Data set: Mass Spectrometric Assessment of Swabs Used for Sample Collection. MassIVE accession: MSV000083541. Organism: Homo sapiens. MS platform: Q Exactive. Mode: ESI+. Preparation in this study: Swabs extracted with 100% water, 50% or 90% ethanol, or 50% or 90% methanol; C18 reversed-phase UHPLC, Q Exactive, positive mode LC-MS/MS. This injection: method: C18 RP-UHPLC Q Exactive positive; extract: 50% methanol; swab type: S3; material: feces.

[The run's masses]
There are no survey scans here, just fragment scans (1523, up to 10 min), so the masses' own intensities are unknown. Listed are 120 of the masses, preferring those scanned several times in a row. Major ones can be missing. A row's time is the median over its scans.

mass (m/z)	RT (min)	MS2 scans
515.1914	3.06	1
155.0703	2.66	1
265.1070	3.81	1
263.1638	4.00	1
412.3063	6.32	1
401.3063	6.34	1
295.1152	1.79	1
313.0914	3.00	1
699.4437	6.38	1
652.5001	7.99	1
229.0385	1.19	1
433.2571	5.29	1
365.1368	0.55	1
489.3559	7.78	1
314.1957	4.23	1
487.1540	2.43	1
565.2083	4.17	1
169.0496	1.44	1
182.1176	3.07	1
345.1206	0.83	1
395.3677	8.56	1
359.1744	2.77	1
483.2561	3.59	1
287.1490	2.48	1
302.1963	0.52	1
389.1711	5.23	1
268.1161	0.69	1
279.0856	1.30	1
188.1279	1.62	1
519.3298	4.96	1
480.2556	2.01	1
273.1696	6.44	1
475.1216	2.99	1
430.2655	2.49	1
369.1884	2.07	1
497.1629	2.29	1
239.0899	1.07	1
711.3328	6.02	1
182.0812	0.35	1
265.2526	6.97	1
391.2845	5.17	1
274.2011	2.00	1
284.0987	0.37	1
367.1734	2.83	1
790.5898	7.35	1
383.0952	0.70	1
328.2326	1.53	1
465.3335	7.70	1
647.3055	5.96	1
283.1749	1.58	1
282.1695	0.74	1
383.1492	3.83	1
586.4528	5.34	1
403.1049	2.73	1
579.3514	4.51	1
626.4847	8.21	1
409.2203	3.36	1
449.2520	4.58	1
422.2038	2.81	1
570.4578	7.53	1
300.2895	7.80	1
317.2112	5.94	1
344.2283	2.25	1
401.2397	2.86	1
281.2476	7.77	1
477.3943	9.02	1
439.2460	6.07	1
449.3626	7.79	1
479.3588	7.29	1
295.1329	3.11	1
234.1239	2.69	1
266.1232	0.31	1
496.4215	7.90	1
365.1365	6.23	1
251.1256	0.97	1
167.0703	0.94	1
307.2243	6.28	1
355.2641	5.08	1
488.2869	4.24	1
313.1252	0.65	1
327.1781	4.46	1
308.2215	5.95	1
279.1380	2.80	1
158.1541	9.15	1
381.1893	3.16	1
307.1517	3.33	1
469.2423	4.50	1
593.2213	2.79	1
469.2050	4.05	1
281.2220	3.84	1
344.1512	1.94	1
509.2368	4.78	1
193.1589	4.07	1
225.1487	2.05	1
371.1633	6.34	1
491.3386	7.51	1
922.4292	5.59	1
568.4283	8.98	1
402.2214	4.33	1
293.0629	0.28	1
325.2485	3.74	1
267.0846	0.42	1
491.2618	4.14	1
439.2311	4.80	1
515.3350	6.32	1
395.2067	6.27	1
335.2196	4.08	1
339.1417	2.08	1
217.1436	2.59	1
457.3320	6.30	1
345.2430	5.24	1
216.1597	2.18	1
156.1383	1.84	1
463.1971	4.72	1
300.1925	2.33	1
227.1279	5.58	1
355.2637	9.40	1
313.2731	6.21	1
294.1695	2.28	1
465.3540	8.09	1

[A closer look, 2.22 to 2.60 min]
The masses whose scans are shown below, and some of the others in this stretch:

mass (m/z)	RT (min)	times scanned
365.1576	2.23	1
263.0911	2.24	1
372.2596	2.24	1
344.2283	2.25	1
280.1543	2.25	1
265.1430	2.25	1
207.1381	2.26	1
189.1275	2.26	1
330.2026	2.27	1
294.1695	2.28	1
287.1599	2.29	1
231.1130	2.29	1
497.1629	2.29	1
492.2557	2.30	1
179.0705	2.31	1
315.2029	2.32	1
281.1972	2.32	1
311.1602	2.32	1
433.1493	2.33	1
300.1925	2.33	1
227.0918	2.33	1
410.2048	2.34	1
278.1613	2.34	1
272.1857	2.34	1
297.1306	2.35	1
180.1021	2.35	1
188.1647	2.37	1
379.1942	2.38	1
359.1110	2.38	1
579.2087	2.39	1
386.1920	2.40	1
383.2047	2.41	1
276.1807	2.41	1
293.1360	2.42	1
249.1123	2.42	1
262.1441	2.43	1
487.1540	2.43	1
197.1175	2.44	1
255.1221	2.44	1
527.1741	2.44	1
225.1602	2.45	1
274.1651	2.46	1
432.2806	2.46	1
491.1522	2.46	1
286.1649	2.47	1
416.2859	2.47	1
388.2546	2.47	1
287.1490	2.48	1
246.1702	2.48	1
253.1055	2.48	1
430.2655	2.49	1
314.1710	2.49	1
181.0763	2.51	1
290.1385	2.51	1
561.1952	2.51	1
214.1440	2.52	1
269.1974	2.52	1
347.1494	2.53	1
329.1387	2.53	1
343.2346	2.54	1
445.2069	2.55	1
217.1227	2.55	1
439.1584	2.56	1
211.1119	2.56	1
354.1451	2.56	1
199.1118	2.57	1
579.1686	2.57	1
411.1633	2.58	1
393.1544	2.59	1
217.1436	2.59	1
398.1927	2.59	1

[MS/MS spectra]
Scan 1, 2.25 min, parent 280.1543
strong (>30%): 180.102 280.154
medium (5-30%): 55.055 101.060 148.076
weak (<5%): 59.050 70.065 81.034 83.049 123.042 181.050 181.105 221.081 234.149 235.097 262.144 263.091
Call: Best ion formula, uncertain: C15H22NO4+.
Peak formulas, by exact mass: 55.055 C4H7+; 70.065 C4H8N+; 83.049 C5H7O+ loss of C10H15NO3; 101.060 C5H9O2+ loss of C10H13NO2; 148.076 C9H10NO+ loss of C6H12O3; 180.102 C10H14NO2+ loss of C5H8O2; 221.081 C12H13O4+ loss of C3H9N; 234.149 C14H20NO2+ loss of CH2O2; 280.154 C15H22NO4+ (precursor)

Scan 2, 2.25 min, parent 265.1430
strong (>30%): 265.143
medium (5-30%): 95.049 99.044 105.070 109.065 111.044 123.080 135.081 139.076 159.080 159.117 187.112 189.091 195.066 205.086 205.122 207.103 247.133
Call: Precursor ion composition C15H21O4+; no structure assigned.
Peak formulas, by exact mass: 95.049 C6H7O+ loss of C9H14O3; 99.044 C5H7O2+ loss of C10H14O2; 105.070 C8H9+ loss of C7H12O4; 109.065 C7H9O+ loss of C8H12O3; 111.044 C6H7O2+ loss of C9H14O2; 123.080 C8H11O+ loss of C7H10O3; 135.081 C9H11O+ loss of C6H10O3; 139.076 C8H11O2+ loss of C7H10O2; 159.080 C11H11O+ loss of C4H10O3; 159.117 C12H15+ loss of C3H6O4; 187.112 C13H15O+ loss of C2H6O3; 189.091 C12H13O2+ loss of C3H8O2; 195.066 C10H11O4+ loss of C5H10; 205.086 C12H13O3+ loss of C3H8O; 205.122 C13H17O2+ loss of C2H4O2; 207.103 C12H15O3+ loss of C3H6O; 247.133 C15H19O3+ loss of H2O; 265.143 C15H21O4+ (precursor)

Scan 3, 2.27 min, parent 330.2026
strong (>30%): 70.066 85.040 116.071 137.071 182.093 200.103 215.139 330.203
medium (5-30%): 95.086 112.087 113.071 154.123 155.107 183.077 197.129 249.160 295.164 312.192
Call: The ion is C15H28N3O5+. Likely class: Carboxylic acids and derivatives.
Peak formulas, by exact mass: 70.066 C4H8N+; 85.040 C3H5N2O+; 95.086 C7H11+; 112.087 C5H10N3+; 113.071 C5H9N2O+; 116.071 C5H10NO2+; 137.071 C7H9N2O+ loss of C8H19NO4; 154.123 C9H16NO+ loss of C6H12N2O4; 155.107 C9H15O2+ loss of C6H13N3O3; 182.093 C8H12N3O2+ loss of C7H16O3; 183.077 C8H11N2O3+ loss of C7H17NO2; 197.129 C10H17N2O2+ loss of C5H11NO3; 200.103 C8H14N3O3+ loss of C7H14O2; 215.139 C10H19N2O3+ loss of C5H9NO2; 249.160 C14H21N2O2+; 312.192 C15H26N3O4+ loss of H2O; 330.203 C15H28N3O5+ (precursor)

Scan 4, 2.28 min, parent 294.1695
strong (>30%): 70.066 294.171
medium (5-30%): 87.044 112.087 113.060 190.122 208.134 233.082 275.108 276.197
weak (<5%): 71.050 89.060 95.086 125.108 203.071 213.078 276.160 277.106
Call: Best ion formula, uncertain: C16H24NO4+.
Peak formulas, by exact mass: 70.066 C4H8N+; 71.050 C4H7O+; 87.044 C4H7O2+; 95.086 C7H11+ loss of C9H13NO4; 113.060 C6H9O2+ loss of C10H15NO2; 190.122 C12H16NO+ loss of C4H8O3; 208.134 C12H18NO2+ loss of C4H6O2; 276.160 C16H22NO3+ loss of H2O; 294.171 C16H24NO4+ (precursor)

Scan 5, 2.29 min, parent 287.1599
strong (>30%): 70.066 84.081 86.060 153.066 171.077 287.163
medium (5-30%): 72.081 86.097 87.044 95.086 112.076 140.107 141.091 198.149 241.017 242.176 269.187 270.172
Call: Losses from the precursor: C8H13NO5 to 84.081. Fragments with one fitting formula: 171.077 C7H11N2O3+, 153.066 C7H9N2O2+, 141.091 C8H13O2+, 140.107 C8H14NO+, 112.076 C6H10NO+, 95.086 C7H11+, 87.044 C4H7O2+, 86.097 C5H12N+, 86.060 C4H8NO+, 84.081 C5H10N+, 72.081 C4H10N+, 70.066 C4H8N+. Commonly read as 84.081 (lysine or pipecolate immonium), 70.066 (proline immonium), though other structures fit. Tentative formulas, best first: C13H23N2O5+ 0.39.

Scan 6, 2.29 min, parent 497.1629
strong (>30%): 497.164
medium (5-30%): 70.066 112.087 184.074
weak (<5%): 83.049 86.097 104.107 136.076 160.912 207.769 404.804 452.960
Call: Fragments with one fitting formula: 136.076 C8H10NO+, 112.087 C5H10N3+, 104.107 C5H14NO+, 86.097 C5H12N+, 83.049 C5H7O+, 70.066 C4H8N+. Commonly read as 136.076 (tyrosine immonium), 70.066 (proline immonium), though other structures fit.

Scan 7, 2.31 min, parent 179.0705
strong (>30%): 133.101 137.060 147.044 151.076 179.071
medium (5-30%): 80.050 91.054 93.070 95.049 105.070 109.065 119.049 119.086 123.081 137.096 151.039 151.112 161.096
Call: The ion is C10H11O3+.
Peak formulas, by exact mass: 91.054 C7H7+ loss of C3H4O3; 93.070 C7H9+ loss of C3H2O3; 95.049 C6H7O+ loss of C4H4O2; 105.070 C8H9+ loss of C2H2O3; 109.065 C7H9O+ loss of C3H2O2; 119.049 C8H7O+ loss of C2H4O2; 123.081 C8H11O+ loss of C2O2; 137.060 C8H9O2+ loss of C2H2O; 147.044 C9H7O2+ loss of CH4O; 151.039 C8H7O3+ loss of C2H4; 151.076 C9H11O2+ loss of CO; 179.071 C10H11O3+ (precursor)

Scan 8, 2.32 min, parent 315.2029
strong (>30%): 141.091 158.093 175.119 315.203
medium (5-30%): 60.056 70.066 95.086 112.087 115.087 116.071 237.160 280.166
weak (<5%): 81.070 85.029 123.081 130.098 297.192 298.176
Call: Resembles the [M+H]+ spectrum of a known compound (CCCC=CC(=O)NC(CCCNC(=N)N)C(=O)O, m/z 271.1765); the precursor differs by +C2H4O. Likely C14H26N4O4, observed as [M+H]+. The scaffold is a hypothesis.
Peak formulas, by exact mass: 70.066 C4H8N+; 112.087 C5H10N3+; 115.087 C5H11N2O+; 116.071 C5H10NO2+ loss of C9H17N3O2; 123.081 C8H11O+ loss of C6H16N4O3; 130.098 C5H12N3O+ loss of C9H15NO3; 141.091 C8H13O2+ loss of C6H14N4O2; 158.093 C6H12N3O2+ loss of C8H15NO2; 175.119 C6H15N4O2+ loss of C8H12O2; 237.160 C13H21N2O2+ loss of CH6N2O2; 297.192 C14H25N4O3+ loss of H2O; 298.176 C14H24N3O4+ loss of NH3; 315.203 C14H27N4O4+ (precursor)

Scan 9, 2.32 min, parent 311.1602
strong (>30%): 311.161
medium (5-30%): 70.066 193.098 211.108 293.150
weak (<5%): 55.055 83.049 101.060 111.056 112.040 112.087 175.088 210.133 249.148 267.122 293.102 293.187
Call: Best ion formula, uncertain: C15H23N2O5+.
Candidates for C15H22N2O5 [M+H]+, with the chance of each: 5-[[3-(4-carboxybutoxy)-2-pyridinyl]amino]pentanoic acid, O=C(O)CCCCNc1ncccc1OCCCCC(=O)O (31%); O=C(O)CCCCN(CCCCC(=O)O)c1ncccc1O (in silico) (3%); other (66%)
Peak formulas, by exact mass: 55.055 C4H7+; 70.066 C4H8N+; 83.049 C5H7O+; 101.060 C5H9O2+; 111.056 C5H7N2O+; 112.040 C5H6NO2+ loss of C10H17NO3; 193.098 C10H13N2O2+ loss of C5H10O3; 211.108 C10H15N2O3+ loss of C5H8O2; 267.122 C14H19O5+ loss of CH4N2; 293.150 C15H21N2O4+ loss of H2O; 311.161 C15H23N2O5+ (precursor)

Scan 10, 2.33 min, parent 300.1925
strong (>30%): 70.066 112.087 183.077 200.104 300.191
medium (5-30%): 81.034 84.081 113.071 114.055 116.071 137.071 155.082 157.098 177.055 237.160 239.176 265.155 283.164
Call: The ion is C14H26N3O4+.
Peak formulas, by exact mass: 70.066 C4H8N+; 81.034 C5H5O+; 84.081 C5H10N+; 112.087 C5H10N3+ loss of C9H16O4; 113.071 C5H9N2O+ loss of C9H17NO3; 114.055 C5H8NO2+ loss of C9H18N2O2; 116.071 C5H10NO2+ loss of C9H16N2O2; 137.071 C7H9N2O+ loss of C7H17NO3; 155.082 C7H11N2O2+ loss of C7H15NO2; 157.098 C7H13N2O2+ loss of C7H13NO2; 183.077 C8H11N2O3+ loss of C6H15NO; 200.104 C8H14N3O3+ loss of C6H12O; 237.160 C13H21N2O2+ loss of CH5NO2; 239.176 C13H23N2O2+ loss of CH3NO2; 265.155 C14H21N2O3+ loss of H2O + NH3; 300.191 C14H26N3O4+ (precursor)

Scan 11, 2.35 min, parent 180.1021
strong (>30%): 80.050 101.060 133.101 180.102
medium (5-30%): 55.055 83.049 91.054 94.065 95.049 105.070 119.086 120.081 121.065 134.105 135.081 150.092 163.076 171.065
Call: The ion is C10H14NO2+.
Candidates for C10H14NO2 [M]+, with the chance of each: carboxybutylpyridinium, O=C(O)CCCC[n+]1ccccc1 (23%); other (77%)
Peak formulas, by exact mass: 55.055 C4H7+ loss of C6H7NO2; 80.050 C5H6N+ loss of C5H8O2; 83.049 C5H7O+ loss of C5H7NO; 91.054 C7H7+ loss of C3H7NO2; 94.065 C6H8N+ loss of C4H6O2; 95.049 C6H7O+ loss of C4H7NO; 101.060 C5H9O2+ loss of C5H5N; 105.070 C8H9+ loss of C2H5NO2; 119.086 C9H11+ loss of CH3NO2; 120.081 C8H10N+ loss of C2H4O2; 121.065 C8H9O+ loss of C2H5NO; 135.081 C9H11O+ loss of CH3NO; 150.092 C9H12NO+ loss of CH2O; 163.076 C10H11O2+ loss of NH3; 180.102 C10H14NO2+ (precursor)

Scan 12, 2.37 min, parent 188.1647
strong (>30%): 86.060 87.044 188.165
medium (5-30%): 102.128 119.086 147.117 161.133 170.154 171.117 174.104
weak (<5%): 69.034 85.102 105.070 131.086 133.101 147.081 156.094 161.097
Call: Likely formula C10H21NO2 ([M+H]+, ion C10H22NO2+). Likely class: Carboxylic acids and derivatives.
Candidates for C10H21NO2 [M+H]+, with the chance of each: 4-(hexylamino)butanoic acid, CCCCCCNCCCC(=O)O (47%); other (53%)
Peak formulas, by exact mass: 85.102 C6H13+ loss of C4H9NO2; 86.060 C4H8NO+ loss of C6H14O; 87.044 C4H7O2+ loss of C6H15N; 102.128 C6H16N+ loss of C4H6O2; 170.154 C10H20NO+ loss of H2O; 188.165 C10H22NO2+ (precursor)

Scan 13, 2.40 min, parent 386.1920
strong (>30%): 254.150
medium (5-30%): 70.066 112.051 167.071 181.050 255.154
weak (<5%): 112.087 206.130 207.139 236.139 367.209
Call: Likely formula C17H27N3O7 ([M+H]+, ion C17H28N3O7+).
Peak formulas, by exact mass: 70.066 C4H8N+; 112.051 C4H6N3O+; 167.071 C9H11O3+; 181.050 C9H9O4+; 236.139 C12H18N3O2+ loss of C5H10O5; 254.150 C12H20N3O3+ loss of C5H8O4

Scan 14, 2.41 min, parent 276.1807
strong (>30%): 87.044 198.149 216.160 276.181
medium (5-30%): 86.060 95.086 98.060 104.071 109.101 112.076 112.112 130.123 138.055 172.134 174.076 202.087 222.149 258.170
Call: Likely formula C13H25NO5 ([M+H]+, ion C13H26NO5+). Likely class: Carboxylic acids and derivatives.
Candidates for C13H25NO5 [M+H]+, with the chance of each: CCCCCC(O)C(CC(=O)O)NCCCC(=O)O (in silico) (11%); other (89%)
Peak formulas, by exact mass: 86.060 C4H8NO+ loss of C9H18O4; 87.044 C4H7O2+ loss of C9H19NO3; 95.086 C7H11+ loss of C6H15NO5; 98.060 C5H8NO+ loss of C8H18O4; 104.071 C4H10NO2+ loss of C9H16O3; 109.101 C8H13+ loss of C5H13NO5; 112.076 C6H10NO+ loss of C7H16O4; 112.112 C7H14N+ loss of C6H12O5; 130.123 C7H16NO+ loss of C6H10O4; 138.055 C7H8NO2+; 172.134 C9H18NO2+ loss of C4H8O3; 174.076 C7H12NO4+ loss of C6H14O; 198.149 C11H20NO2+ loss of C2H6O3; 216.160 C11H22NO3+ loss of C2H4O2; 222.149 C13H20NO2+ loss of 3 H2O; 258.170 C13H24NO4+ loss of H2O; 276.181 C13H26NO5+ (precursor)

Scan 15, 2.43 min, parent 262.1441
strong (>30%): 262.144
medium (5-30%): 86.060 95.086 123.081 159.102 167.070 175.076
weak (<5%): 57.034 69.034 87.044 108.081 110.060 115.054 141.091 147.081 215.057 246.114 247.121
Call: The ion is C15H20NO3+.
Peak formulas, by exact mass: 57.034 C3H5O+; 69.034 C4H5O+ loss of C11H15NO2; 86.060 C4H8NO+ loss of C11H12O2; 87.044 C4H7O2+ loss of C11H13NO; 95.086 C7H11+ loss of C8H9NO3; 108.081 C7H10N+ loss of C8H10O3; 110.060 C6H8NO+ loss of C9H12O2; 115.054 C9H7+ loss of C6H13NO3; 123.081 C8H11O+ loss of C7H9NO2; 141.091 C8H13O2+ loss of C7H7NO; 147.081 C10H11O+ loss of C5H9NO2; 159.102 C8H15O3+ loss of C7H5N; 167.070 C9H11O3+ loss of C6H9N; 175.076 C11H11O2+ loss of C4H9NO; 246.114 C14H16NO3+ loss of CH4; 247.121 C14H17NO3+•; 262.144 C15H20NO3+ (precursor)

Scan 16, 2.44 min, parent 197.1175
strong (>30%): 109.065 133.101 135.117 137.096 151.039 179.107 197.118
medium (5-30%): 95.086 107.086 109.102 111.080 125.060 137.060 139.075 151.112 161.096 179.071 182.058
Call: The ion is C11H17O3+.
Peak formulas, by exact mass: 95.086 C7H11+ loss of C4H6O3; 107.086 C8H11+ loss of C3H6O3; 109.065 C7H9O+ loss of C4H8O2; 109.102 C8H13+ loss of C3H4O3; 111.080 C7H11O+ loss of C4H6O2; 125.060 C7H9O2+ loss of C4H8O; 133.101 C10H13+ loss of CH2O2 + H2O; 135.117 C10H15+ loss of CH2O3; 137.060 C8H9O2+ loss of C3H8O; 137.096 C9H13O+ loss of C2H4O2; 139.075 C8H11O2+ loss of C3H6O; 151.112 C10H15O+ loss of CH2O2; 161.096 C11H13O+ loss of 2 H2O; 179.107 C11H15O2+ loss of H2O; 197.118 C11H17O3+ (precursor)

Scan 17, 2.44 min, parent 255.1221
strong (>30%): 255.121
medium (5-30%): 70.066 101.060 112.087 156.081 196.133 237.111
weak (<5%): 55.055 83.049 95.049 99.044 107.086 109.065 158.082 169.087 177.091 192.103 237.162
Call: Losses from the precursor: H2O to 237.111, C6H10O4 to 109.065. Fragments with one fitting formula: 156.081 C11H10N+, 112.087 C5H10N3+, 109.065 C7H9O+, 107.086 C8H11+, 101.060 C5H9O2+, 99.044 C5H7O2+, 95.049 C6H7O+, 83.049 C5H7O+, 70.066 C4H8N+, 55.055 C4H7+. Commonly read as 70.066 (proline immonium), though other structures fit.

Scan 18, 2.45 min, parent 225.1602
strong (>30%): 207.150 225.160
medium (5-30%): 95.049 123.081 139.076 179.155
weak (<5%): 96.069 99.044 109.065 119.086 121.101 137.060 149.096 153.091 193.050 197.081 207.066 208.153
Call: Likely formula C12H20N2O2 ([M+H]+, ion C12H21N2O2+).
Peak formulas, by exact mass: 95.049 C6H7O+ loss of C6H14N2O; 99.044 C5H7O2+ loss of C7H14N2; 109.065 C7H9O+ loss of C5H12N2O; 123.081 C8H11O+ loss of C4H10N2O; 139.076 C8H11O2+ loss of C4H10N2; 149.096 C10H13O+ loss of C2H8N2O; 179.155 C11H19N2+ loss of CH2O2; 207.150 C12H19N2O+ loss of H2O; 225.160 C12H21N2O2+ (precursor)

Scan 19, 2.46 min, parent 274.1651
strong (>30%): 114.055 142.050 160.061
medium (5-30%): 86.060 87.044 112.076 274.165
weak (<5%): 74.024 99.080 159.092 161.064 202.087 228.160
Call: Likely formula C13H23NO5 ([M+H]+, ion C13H24NO5+). Likely class: Carboxylic acids and derivatives.
Candidates for C13H23NO5 [M+H]+, with the chance of each: CCCCCC(=O)CC(NCCCC(=O)O)C(=O)O (in silico) (21%); other (79%)
Peak formulas, by exact mass: 86.060 C4H8NO+ loss of C9H16O4; 87.044 C4H7O2+ loss of C9H17NO3; 112.076 C6H10NO+ loss of C7H14O4; 114.055 C5H8NO2+ loss of C8H16O3; 142.050 C6H8NO3+ loss of C7H16O2; 160.061 C6H10NO4+ loss of C7H14O; 274.165 C13H24NO5+ (precursor)

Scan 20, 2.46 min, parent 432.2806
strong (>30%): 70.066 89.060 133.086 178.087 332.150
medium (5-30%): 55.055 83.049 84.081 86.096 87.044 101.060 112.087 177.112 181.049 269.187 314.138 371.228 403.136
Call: The ion is C18H42NO10+. Likely class: Organooxygen compounds.
Peak formulas, by exact mass: 55.055 C4H7+; 83.049 C5H7O+; 87.044 C4H7O2+; 89.060 C4H9O2+; 101.060 C5H9O2+; 133.086 C6H13O3+; 177.112 C8H17O4+; 178.087 C10H12NO2+; 181.049 C9H9O4+; 371.228 C16H35O9+ loss of C2H7NO

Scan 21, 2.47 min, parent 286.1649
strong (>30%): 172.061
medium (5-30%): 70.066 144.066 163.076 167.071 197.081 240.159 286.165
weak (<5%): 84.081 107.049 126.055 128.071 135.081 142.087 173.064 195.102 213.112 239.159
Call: Likely formula C14H23NO5 ([M+H]+, ion C14H24NO5+). Likely class: Carboxylic acids and derivatives.
Peak formulas, by exact mass: 70.066 C4H8N+; 128.071 C6H10NO2+ loss of C8H14O3; 144.066 C6H10NO3+ loss of C8H14O2; 167.071 C9H11O3+ loss of C5H13NO2; 172.061 C7H10NO4+ loss of C7H14O; 195.102 C11H15O3+ loss of C3H9NO2; 197.081 C10H13O4+ loss of C4H11NO; 213.112 C11H17O4+ loss of C3H7NO; 240.159 C13H22NO3+ loss of CH2O2; 286.165 C14H24NO5+ (precursor)

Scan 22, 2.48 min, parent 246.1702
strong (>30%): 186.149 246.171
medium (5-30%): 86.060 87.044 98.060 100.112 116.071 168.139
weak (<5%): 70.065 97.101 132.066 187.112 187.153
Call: The ion is C12H24NO4+. Likely class: Carboxylic acids and derivatives.
Peak formulas, by exact mass: 86.060 C4H8NO+ loss of C8H16O3; 87.044 C4H7O2+ loss of C8H17NO2; 98.060 C5H8NO+ loss of C7H16O3; 100.112 C6H14N+ loss of C6H10O4; 116.071 C5H10NO2+ loss of C7H14O2; 132.066 C5H10NO3+ loss of C7H14O; 168.139 C10H18NO+ loss of C2H6O3; 186.149 C10H20NO2+ loss of C2H4O2; 246.171 C12H24NO4+ (precursor)

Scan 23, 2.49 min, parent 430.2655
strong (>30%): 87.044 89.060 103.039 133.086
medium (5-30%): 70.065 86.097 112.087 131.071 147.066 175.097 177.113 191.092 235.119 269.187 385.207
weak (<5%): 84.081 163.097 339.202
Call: The ion is C18H40NO10+.
Peak formulas, by exact mass: 87.044 C4H7O2+; 89.060 C4H9O2+; 103.039 C4H7O3+; 131.071 C6H11O3+; 133.086 C6H13O3+; 147.066 C6H11O4+; 163.097 C7H15O4+; 175.097 C8H15O4+; 177.113 C8H17O4+; 191.092 C8H15O5+; 385.207 C16H33O10+ loss of C2H7N

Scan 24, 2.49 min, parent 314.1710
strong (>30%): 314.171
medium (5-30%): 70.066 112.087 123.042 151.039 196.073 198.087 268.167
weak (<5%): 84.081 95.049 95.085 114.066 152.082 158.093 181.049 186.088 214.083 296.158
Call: Best ion formula, uncertain: C14H24N3O5+.
Peak formulas, by exact mass: 70.066 C4H8N+; 84.081 C5H10N+; 95.049 C6H7O+; 95.085 C7H11+; 112.087 C5H10N3+; 114.066 C4H8N3O+; 123.042 C5H5N3O+•; 151.039 C8H7O3+ loss of C6H17N3O2; 152.082 C7H10N3O+ loss of C7H14O4; 158.093 C6H12N3O2+ loss of C8H12O3; 181.049 C9H9O4+ loss of C5H15N3O; 186.088 C7H12N3O3+ loss of C7H12O2; 198.087 C8H12N3O3+ loss of C6H12O2; 214.083 C8H12N3O4+ loss of C6H12O; 268.167 C13H22N3O3+ loss of CH2O2; 314.171 C14H24N3O5+ (precursor)

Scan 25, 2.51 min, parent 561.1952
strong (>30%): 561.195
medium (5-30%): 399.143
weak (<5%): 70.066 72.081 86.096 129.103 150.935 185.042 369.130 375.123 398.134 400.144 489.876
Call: Likely formula C26H34O12 ([M+Na]+, ion C26H34NaO12+).
Peak formulas, by exact mass: 185.042 C6H10NaO5+; 369.130 C19H22NaO6+ loss of C7H12O6; 398.134 C20H23NaO7+•; 399.143 C20H24NaO7+ loss of C6H10O5; 561.195 C26H34NaO12+ (precursor)

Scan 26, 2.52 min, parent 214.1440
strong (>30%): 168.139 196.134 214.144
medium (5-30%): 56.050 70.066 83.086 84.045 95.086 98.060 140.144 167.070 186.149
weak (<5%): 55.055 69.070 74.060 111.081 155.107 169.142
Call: Level 3: related to the [M+H]+ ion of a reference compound, CCC=CCCCNC(C(=O)O)C(C)O, with -H2 (-2.0157 Da). So [M+H]+ of C11H19NO3. The scaffold is a hypothesis.
Peak formulas, by exact mass: 55.055 C4H7+ loss of C7H13NO3; 56.050 C3H6N+ loss of C8H14O3; 69.070 C5H9+ loss of C6H11NO3; 70.066 C4H8N+ loss of C7H12O3; 74.060 C3H8NO+ loss of C8H12O2; 84.045 C4H6NO+ loss of C7H14O2; 95.086 C7H11+ loss of C4H9NO3; 98.060 C5H8NO+ loss of C6H12O2; 168.139 C10H18NO+ loss of CH2O2; 196.134 C11H18NO2+ loss of H2O; 214.144 C11H20NO3+ (precursor)

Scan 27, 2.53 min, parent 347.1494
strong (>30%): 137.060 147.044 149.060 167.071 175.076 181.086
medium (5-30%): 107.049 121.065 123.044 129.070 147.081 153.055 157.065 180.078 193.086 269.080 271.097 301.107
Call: The ion is C19H23O6+.
Peak formulas, by exact mass: 107.049 C7H7O+; 121.065 C8H9O+; 123.044 C7H7O2+; 129.070 C10H9+; 137.060 C8H9O2+; 147.044 C9H7O2+; 147.081 C10H11O+; 149.060 C9H9O2+ loss of C10H14O4; 153.055 C8H9O3+ loss of C11H14O3; 157.065 C11H9O+ loss of C8H14O5; 167.071 C9H11O3+ loss of C10H12O3; 175.076 C11H11O2+ loss of C8H12O4; 180.078 C10H12O3+•; 181.086 C10H13O3+ loss of C9H10O3; 193.086 C11H13O3+ loss of C8H10O3; 271.097 C16H15O4+ loss of C3H8O2; 301.107 C17H17O5+ loss of C2H6O

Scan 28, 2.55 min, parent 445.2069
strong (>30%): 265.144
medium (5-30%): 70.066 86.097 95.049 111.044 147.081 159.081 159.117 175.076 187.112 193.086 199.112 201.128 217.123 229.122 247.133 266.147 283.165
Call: Level 3: C21H32O10 | [M+H]+ | O1C(CO)C(O)C(O)C(O)C1OC1CC2(C)COC(C)(C1)C2(O)C=CC(C)=CC(=O)O or isomer. Belongs to Lipids and lipid-like molecules / Prenol lipids.
Peak formulas, by exact mass: 95.049 C6H7O+; 111.044 C6H7O2+; 147.081 C10H11O+; 159.081 C11H11O+; 159.117 C12H15+; 175.076 C11H11O2+; 187.112 C13H15O+; 193.086 C11H13O3+; 199.112 C14H15O+; 201.128 C14H17O+; 217.123 C14H17O2+; 229.122 C15H17O2+; 247.133 C15H19O3+ loss of C6H14O7; 265.144 C15H21O4+ loss of C6H12O6

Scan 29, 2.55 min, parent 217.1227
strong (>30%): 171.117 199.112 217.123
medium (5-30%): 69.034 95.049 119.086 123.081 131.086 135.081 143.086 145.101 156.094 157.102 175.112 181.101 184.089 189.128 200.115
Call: The ion is C14H17O2+.
Peak formulas, by exact mass: 69.034 C4H5O+ loss of C10H12O; 95.049 C6H7O+ loss of C8H10O; 119.086 C9H11+ loss of C5H6O2; 123.081 C8H11O+ loss of C6H6O; 131.086 C10H11+ loss of C4H6O2; 135.081 C9H11O+ loss of C5H6O; 143.086 C11H11+ loss of C3H6O2; 145.101 C11H13+ loss of C3H4O2; 156.094 C12H12+•; 157.102 C12H13+ loss of C2H4O2; 171.117 C13H15+ loss of CH2O2; 175.112 C12H15O+ loss of C2H2O; 181.101 C14H13+ loss of 2 H2O; 189.128 C13H17O+ loss of CO; 199.112 C14H15O+ loss of H2O; 217.123 C14H17O2+ (precursor)

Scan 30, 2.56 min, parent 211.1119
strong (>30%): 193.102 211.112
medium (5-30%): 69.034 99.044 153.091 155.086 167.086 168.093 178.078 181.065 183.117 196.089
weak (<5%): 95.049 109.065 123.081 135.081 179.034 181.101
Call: The ion is C15H15O+.
Peak formulas, by exact mass: 69.034 C4H5O+ loss of C11H10; 95.049 C6H7O+ loss of C9H8; 109.065 C7H9O+ loss of C8H6; 123.081 C8H11O+ loss of C7H4; 135.081 C9H11O+ loss of C6H4; 155.086 C12H11+ loss of C3H4O; 167.086 C13H11+ loss of C2H4O; 168.093 C13H12+•; 178.078 C14H10+•; 181.065 C13H9O+ loss of C2H6; 181.101 C14H13+ loss of CH2O; 183.117 C14H15+ loss of CO; 193.102 C15H13+ loss of H2O; 196.089 C14H12O+•; 211.112 C15H15O+ (precursor)

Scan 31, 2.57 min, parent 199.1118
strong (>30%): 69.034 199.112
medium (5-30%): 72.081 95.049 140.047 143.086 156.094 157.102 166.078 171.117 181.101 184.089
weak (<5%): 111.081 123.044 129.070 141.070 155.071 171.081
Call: The ion is C14H15O+.
Peak formulas, by exact mass: 69.034 C4H5O+ loss of C10H10; 95.049 C6H7O+ loss of C8H8; 111.081 C7H11O+ loss of C7H4; 129.070 C10H9+ loss of C4H6O; 141.070 C11H9+ loss of C3H6O; 143.086 C11H11+ loss of C3H4O; 156.094 C12H12+•; 157.102 C12H13+ loss of C2H2O; 166.078 C13H10+•; 171.081 C12H11O+ loss of C2H4; 171.117 C13H15+ loss of CO; 181.101 C14H13+ loss of H2O; 184.089 C13H12O+•; 199.112 C14H15O+ (precursor)

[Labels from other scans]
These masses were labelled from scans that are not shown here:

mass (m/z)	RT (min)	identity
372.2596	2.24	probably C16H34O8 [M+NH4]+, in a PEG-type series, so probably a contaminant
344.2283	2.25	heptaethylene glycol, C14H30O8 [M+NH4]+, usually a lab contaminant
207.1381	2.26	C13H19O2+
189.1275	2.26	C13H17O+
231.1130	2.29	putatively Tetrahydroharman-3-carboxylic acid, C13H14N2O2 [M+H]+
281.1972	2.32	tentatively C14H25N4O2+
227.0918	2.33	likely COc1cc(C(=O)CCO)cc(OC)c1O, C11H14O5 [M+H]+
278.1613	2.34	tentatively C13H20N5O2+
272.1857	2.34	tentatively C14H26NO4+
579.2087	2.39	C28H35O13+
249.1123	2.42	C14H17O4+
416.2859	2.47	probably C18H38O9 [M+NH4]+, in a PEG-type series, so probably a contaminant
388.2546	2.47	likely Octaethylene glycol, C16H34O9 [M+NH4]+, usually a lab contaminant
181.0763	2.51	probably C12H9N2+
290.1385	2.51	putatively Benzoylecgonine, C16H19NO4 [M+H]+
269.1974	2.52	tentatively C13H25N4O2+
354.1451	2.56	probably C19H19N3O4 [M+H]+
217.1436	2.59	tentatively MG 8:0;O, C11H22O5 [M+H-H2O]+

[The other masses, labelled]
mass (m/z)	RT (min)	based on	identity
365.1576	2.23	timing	probably [M+K]+ of the molecule that gives 344.2283 (heptaethylene glycol), usually a lab contaminant
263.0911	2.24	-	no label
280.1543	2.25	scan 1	tentatively C15H22NO4+
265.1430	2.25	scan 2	C15H21O4+
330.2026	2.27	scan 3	C15H28N3O5+
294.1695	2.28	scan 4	tentatively C16H24NO4+
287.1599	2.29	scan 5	no label
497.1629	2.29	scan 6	no label
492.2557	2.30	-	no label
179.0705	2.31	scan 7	C10H11O3+
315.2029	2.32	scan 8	probably C14H26N4O4 [M+H]+
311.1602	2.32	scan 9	tentatively C15H23N2O5+
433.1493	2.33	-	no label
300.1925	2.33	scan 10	C14H26N3O4+
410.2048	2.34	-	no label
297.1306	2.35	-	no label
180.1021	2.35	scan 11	C10H14NO2+
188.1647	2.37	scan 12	probably C10H21NO2 [M+H]+
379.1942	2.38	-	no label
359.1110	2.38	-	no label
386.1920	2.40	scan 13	probably C17H27N3O7 [M+H]+
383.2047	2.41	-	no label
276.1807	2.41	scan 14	probably C13H25NO5 [M+H]+
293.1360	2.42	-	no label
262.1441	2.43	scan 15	C15H20NO3+
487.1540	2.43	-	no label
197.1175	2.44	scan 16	C11H17O3+
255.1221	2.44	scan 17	no label
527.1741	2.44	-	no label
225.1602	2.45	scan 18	probably C12H20N2O2 [M+H]+
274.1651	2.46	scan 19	probably C13H23NO5 [M+H]+
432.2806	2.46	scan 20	C18H42NO10+
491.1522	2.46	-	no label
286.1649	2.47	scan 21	probably C14H23NO5 [M+H]+
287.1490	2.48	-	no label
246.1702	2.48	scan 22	C12H24NO4+
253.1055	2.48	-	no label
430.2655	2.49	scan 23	C18H40NO10+
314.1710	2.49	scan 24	tentatively C14H24N3O5+
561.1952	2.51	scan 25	probably C26H34O12 [M+Na]+
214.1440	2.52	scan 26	probably C11H19NO3 [M+H]+
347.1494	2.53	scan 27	C19H23O6+
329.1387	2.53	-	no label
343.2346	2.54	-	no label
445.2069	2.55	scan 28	tentatively CC(C=CC1(O)C2(C)COC1(C)CC(OC1OC(CO)C(O)C(O)C1O)C2)=CC(=O)O or an isomer, C21H32O10 [M+H]+
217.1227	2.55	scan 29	C14H17O2+
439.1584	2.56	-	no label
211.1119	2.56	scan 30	C15H15O+
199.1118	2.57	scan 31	C14H15O+
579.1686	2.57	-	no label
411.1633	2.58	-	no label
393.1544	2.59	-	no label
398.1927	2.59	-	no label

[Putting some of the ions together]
- At 2.25 min, 2 masses probably come from one molecule, heptaethylene glycol (C14H30O8), usually a lab contaminant: 344.2283 [M+NH4]+ and 365.1576 [M+K]+.